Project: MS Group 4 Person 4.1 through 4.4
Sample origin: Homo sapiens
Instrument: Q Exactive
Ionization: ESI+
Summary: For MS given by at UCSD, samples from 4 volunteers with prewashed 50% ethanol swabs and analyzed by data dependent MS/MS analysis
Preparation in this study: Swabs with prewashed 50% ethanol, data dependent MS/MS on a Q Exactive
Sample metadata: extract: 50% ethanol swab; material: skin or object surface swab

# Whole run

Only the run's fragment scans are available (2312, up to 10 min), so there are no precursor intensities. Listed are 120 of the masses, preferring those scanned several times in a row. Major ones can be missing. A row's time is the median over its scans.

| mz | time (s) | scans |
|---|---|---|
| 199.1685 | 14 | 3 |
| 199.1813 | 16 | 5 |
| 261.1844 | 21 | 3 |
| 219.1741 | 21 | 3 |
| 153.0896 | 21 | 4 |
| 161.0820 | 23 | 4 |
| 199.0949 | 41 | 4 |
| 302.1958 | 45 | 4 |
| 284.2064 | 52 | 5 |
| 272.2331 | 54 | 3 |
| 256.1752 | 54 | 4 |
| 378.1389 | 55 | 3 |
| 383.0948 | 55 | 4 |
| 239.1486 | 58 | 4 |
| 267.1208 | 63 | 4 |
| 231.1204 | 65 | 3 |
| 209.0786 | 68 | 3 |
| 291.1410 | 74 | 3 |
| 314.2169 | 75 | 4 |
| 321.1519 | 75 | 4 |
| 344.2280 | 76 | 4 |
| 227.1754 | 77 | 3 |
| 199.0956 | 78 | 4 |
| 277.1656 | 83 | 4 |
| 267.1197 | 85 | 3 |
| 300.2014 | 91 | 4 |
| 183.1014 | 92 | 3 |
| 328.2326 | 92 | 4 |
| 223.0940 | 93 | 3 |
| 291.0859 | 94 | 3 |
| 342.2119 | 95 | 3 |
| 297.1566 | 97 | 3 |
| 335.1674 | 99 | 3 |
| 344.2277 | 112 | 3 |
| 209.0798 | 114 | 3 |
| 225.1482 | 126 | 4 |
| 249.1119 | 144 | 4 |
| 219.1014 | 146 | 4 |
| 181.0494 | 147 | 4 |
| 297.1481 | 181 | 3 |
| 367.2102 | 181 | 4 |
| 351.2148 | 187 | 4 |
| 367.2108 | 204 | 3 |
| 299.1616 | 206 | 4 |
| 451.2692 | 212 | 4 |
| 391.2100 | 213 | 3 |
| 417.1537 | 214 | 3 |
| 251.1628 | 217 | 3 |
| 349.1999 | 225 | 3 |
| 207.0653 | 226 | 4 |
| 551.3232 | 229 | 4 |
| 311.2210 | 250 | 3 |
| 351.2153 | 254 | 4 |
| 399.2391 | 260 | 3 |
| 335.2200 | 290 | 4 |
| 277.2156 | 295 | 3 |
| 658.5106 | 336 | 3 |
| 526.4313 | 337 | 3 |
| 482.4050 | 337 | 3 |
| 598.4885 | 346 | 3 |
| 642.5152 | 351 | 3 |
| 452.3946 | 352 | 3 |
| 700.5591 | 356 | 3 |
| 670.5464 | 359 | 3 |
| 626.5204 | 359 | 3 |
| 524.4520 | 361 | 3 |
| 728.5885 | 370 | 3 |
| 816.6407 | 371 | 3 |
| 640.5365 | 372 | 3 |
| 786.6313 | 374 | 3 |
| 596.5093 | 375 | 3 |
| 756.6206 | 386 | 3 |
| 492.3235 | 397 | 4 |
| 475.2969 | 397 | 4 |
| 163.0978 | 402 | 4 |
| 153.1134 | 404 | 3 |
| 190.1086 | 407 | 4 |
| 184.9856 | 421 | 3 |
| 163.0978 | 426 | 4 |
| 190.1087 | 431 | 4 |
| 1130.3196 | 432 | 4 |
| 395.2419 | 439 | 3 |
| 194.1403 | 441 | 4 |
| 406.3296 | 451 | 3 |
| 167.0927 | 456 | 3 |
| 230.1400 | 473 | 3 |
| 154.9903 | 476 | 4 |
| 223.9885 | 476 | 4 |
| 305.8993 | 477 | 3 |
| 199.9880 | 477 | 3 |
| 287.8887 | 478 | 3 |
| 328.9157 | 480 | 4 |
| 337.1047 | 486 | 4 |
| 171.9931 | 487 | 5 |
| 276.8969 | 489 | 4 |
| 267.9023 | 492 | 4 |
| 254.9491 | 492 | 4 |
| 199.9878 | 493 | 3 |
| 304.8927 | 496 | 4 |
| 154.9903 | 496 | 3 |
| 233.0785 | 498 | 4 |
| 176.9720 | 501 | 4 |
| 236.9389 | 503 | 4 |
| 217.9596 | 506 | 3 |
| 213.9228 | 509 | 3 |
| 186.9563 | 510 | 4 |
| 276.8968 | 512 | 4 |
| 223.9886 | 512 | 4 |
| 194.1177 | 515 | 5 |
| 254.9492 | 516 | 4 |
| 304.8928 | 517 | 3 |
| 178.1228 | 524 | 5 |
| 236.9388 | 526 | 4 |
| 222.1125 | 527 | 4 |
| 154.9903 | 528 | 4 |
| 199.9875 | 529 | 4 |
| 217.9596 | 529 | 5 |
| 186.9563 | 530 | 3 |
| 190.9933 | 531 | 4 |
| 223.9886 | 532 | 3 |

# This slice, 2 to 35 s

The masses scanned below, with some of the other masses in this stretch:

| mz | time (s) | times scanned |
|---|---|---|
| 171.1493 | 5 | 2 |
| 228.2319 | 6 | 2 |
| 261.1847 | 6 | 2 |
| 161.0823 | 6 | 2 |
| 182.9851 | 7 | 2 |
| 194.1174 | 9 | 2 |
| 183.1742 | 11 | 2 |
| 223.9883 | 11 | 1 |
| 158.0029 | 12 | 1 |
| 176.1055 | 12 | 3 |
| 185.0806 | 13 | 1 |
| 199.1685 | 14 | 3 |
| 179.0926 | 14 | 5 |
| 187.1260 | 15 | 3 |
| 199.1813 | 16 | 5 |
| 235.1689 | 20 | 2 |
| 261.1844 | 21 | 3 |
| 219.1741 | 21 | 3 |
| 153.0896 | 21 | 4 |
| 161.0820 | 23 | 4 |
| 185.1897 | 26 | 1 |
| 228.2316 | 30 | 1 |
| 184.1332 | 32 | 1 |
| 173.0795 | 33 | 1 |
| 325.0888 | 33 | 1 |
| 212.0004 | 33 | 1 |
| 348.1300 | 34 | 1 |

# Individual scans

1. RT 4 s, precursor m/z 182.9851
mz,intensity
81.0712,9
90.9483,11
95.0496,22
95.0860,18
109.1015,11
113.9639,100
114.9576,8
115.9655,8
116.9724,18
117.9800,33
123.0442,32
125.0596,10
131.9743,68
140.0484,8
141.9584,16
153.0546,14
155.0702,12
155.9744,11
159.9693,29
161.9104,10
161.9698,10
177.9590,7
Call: Likely iron adduct ion: FeC5H7N2O2+.

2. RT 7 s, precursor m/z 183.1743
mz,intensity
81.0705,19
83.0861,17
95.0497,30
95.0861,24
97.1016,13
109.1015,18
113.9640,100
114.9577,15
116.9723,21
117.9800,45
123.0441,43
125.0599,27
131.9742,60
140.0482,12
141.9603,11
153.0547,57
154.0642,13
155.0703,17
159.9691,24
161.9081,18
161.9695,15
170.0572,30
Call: The ion is C12H23O+. This scan alone may not settle the call. Much of the strong signal is not assigned to this ion.

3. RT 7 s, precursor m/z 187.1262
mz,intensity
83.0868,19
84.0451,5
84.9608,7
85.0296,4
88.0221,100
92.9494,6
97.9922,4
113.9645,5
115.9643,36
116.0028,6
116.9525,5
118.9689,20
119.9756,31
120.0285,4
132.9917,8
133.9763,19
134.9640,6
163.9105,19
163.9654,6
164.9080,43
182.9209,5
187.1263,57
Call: Tentative composition C9H19N2S+.

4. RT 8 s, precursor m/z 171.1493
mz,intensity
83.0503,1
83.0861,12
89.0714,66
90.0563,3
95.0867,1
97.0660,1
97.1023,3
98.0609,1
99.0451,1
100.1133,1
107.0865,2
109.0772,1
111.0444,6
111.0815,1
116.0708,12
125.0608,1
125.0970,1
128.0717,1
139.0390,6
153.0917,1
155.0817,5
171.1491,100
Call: Likely formula C9H18N2O ([M+H]+, ion C9H19N2O+).
Possible structures for C9H18N2O [M+H]+ (probability):
  3-Cyclohexyl-1,1-dimethylurea, CN(C)C(=O)NC1CCCCC1 (0.24)
  1-Cyclohexyl-3-ethylurea, CCNC(=O)NC1CCCCC1 (0.05)
  other (0.71)
Peaks:
  171.1491: precursor
  89.0714: C3H9N2O+ (loss of C6H10)
  83.0861: C6H11+ (loss of C3H8N2O)

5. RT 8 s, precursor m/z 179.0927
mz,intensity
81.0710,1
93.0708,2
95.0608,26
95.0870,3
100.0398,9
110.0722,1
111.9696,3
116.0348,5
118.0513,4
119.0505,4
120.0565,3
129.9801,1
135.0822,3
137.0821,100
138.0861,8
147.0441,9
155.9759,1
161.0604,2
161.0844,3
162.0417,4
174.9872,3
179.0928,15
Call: Tentative composition C8H11N4O+.
Peaks:
  179.0928: precursor
  137.0821: C6H9N4+ (loss of C2H2O)
  95.0608: C5H7N2+ (loss of C3H4N2O)

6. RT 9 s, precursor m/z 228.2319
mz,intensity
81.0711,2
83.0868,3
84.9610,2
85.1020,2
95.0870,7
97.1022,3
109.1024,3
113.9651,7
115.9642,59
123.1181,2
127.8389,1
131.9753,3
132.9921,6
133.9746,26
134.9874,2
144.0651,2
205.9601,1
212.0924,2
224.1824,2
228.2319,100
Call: Tentative composition C14H30NO+. This spectrum alone may not be enough to confirm it.

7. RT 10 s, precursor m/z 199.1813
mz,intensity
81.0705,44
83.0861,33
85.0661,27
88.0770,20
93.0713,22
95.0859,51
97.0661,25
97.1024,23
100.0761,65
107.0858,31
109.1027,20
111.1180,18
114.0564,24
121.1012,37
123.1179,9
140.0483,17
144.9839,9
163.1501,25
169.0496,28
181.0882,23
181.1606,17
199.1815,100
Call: Tentative composition C11H23N2O+. This spectrum alone may not be enough to confirm it.

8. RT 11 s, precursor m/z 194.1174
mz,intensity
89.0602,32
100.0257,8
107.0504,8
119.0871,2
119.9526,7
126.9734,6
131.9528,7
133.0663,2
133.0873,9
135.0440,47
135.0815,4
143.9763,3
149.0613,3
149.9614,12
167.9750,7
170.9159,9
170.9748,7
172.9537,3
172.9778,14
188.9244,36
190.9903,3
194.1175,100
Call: The ion is C11H16NO2+.

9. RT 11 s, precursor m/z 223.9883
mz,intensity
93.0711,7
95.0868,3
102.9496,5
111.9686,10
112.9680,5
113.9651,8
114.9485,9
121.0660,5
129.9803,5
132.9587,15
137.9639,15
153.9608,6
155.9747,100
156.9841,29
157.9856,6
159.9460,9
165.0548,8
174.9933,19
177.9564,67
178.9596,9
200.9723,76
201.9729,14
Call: Likely inorganic or metal-containing ion.

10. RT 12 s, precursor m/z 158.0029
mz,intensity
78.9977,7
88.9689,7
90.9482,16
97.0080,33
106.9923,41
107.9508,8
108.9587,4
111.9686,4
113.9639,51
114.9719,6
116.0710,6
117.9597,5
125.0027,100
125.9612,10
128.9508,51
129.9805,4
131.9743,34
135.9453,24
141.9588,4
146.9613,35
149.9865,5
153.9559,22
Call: Likely inorganic or metal-containing ion. This scan alone may not settle the call.

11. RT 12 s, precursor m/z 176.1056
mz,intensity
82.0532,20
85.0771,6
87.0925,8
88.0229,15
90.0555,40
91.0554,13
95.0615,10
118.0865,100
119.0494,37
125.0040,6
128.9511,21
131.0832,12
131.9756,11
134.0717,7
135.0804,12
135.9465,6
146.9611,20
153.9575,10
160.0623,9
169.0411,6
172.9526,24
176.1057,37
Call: Losses from the precursor: CH3NO to 131.0832. Fragments with one fitting formula: 135.0804 C9H11O+, 134.0717 C7H8N3+.

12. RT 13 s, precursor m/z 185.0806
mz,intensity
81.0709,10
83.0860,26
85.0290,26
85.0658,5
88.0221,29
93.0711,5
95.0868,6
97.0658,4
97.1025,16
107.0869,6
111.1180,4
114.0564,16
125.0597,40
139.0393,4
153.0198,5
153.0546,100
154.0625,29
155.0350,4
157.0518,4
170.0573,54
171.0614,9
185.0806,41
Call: Likely formula C9H12O4 ([M+H]+, ion C9H13O4+). Likely class: Phenols.
Peaks:
  185.0806: precursor
  170.0573: C8H10O4+•
  154.0625: C8H10O3+•
  153.0546: C8H9O3+ (loss of CH4O)
  125.0597: C7H9O2+ (loss of C2H4O2)
  97.0658: C6H9O+ (loss of C3H4O3)
  85.0658: C5H9O+
  85.0290: C4H5O2+
  83.0860: C6H11+
  81.0709: C6H9+

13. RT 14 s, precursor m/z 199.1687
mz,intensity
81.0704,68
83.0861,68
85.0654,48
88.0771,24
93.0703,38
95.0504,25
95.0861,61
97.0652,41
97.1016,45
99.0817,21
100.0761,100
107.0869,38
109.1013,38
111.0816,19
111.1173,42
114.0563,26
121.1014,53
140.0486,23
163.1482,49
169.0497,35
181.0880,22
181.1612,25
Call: The ion is C12H23O2+.
Peaks:
  163.1482: C12H19+ (loss of 2 H2O)
  121.1014: C9H13+
  111.1173: C8H15+ (loss of C4H8O2)
  109.1013: C8H13+ (loss of C4H10O2)
  97.1016: C7H13+
  97.0652: C6H9O+
  95.0861: C7H11+
  93.0703: C7H9+
  85.0654: C5H9O+
  83.0861: C6H11+
  81.0704: C6H9+

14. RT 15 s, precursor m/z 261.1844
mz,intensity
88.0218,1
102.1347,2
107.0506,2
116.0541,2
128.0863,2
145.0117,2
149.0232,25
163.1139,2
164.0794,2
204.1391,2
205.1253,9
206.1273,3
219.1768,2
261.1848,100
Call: Tentative composition C17H25O2+. This spectrum alone may not be enough to confirm it.

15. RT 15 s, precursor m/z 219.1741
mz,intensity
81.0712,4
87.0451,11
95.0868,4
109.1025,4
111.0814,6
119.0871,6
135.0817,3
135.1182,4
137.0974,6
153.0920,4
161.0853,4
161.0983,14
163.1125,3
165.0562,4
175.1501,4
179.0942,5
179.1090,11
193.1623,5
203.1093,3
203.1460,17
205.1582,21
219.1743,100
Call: Tentative composition C15H23O+.

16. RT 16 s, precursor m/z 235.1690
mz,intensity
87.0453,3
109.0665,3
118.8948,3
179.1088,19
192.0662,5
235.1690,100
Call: Likely formula C15H22O2 ([M+H]+, ion C15H23O2+).

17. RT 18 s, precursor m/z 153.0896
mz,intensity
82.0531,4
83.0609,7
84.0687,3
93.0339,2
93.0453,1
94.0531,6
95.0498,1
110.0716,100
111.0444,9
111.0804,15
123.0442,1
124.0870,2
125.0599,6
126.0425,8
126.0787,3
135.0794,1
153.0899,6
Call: Likely formula C9H12O2 ([M+H]+, ion C9H13O2+).

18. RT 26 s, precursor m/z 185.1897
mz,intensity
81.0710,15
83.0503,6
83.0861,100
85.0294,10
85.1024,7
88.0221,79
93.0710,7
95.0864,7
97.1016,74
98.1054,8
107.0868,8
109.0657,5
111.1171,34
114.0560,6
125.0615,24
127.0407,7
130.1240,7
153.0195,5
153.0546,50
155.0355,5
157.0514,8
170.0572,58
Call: Likely formula C12H24O ([M+H]+, ion C12H25O+).

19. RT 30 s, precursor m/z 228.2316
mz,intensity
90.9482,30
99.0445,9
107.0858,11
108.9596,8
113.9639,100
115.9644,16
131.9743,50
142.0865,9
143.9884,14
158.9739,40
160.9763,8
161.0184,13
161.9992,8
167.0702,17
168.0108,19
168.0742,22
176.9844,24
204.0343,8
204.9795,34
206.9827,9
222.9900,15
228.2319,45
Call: Likely inorganic or metal-containing ion. This scan alone may not settle the call.

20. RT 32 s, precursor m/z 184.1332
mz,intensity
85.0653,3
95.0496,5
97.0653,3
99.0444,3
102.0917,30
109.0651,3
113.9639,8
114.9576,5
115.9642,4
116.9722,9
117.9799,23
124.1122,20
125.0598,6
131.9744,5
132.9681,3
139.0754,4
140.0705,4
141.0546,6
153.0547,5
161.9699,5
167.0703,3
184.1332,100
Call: Tentative composition C10H18NO2+.

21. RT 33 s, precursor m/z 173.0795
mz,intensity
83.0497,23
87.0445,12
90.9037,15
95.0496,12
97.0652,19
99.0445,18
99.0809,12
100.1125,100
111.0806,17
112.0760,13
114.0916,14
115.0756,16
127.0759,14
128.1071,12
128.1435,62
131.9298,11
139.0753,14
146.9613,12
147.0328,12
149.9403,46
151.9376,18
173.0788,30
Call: Fragments with one fitting formula: 127.0759 C7H11O2+, 115.0756 C6H11O2+, 112.0760 C6H10NO+, 111.0806 C7H11O+, 99.0809 C6H11O+, 99.0445 C5H7O2+, 97.0652 C6H9O+, 95.0496 C6H7O+, 87.0445 C4H7O2+, 83.0497 C5H7O+.

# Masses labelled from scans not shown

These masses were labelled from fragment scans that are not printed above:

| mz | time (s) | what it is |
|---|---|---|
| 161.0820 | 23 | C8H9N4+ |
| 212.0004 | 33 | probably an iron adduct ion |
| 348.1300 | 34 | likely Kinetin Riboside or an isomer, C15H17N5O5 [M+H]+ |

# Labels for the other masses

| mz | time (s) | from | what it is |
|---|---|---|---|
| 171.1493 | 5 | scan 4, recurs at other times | probably C9H18N2O [M+H]+ (perhaps background, or a peak's tail) |
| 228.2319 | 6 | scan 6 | tentatively C14H30NO+ |
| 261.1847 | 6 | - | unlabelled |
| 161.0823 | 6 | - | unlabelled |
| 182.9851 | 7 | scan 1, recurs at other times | probably an iron adduct ion (perhaps background, or a peak's tail) |
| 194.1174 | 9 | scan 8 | probably C11H16NO2+ |
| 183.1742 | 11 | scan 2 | probably C12H23O+ (the spectrum may be mixed) |
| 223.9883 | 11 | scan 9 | probably an inorganic or metal-containing ion |
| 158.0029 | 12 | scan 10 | probably an inorganic or metal-containing ion |
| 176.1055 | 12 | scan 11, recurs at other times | unlabelled (perhaps background, or a peak's tail) |
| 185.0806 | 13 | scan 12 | probably C9H12O4 [M+H]+ |
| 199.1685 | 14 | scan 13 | C12H23O2+ |
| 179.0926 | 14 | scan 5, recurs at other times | tentatively C8H11N4O+ (perhaps background, or a peak's tail) |
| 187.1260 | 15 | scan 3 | tentatively C9H19N2S+ |
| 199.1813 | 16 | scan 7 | tentatively C11H23N2O+ |
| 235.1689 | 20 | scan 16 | probably C15H22O2 [M+H]+ |
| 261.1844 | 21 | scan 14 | tentatively C17H25O2+ |
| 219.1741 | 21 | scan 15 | tentatively C15H23O+ |
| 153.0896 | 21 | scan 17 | probably C9H12O2 [M+H]+ |
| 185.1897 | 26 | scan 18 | probably C12H24O [M+H]+ |
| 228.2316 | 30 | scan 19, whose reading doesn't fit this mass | unlabelled |
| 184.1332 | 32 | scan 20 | tentatively C10H18NO2+ |
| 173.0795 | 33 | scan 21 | unlabelled |
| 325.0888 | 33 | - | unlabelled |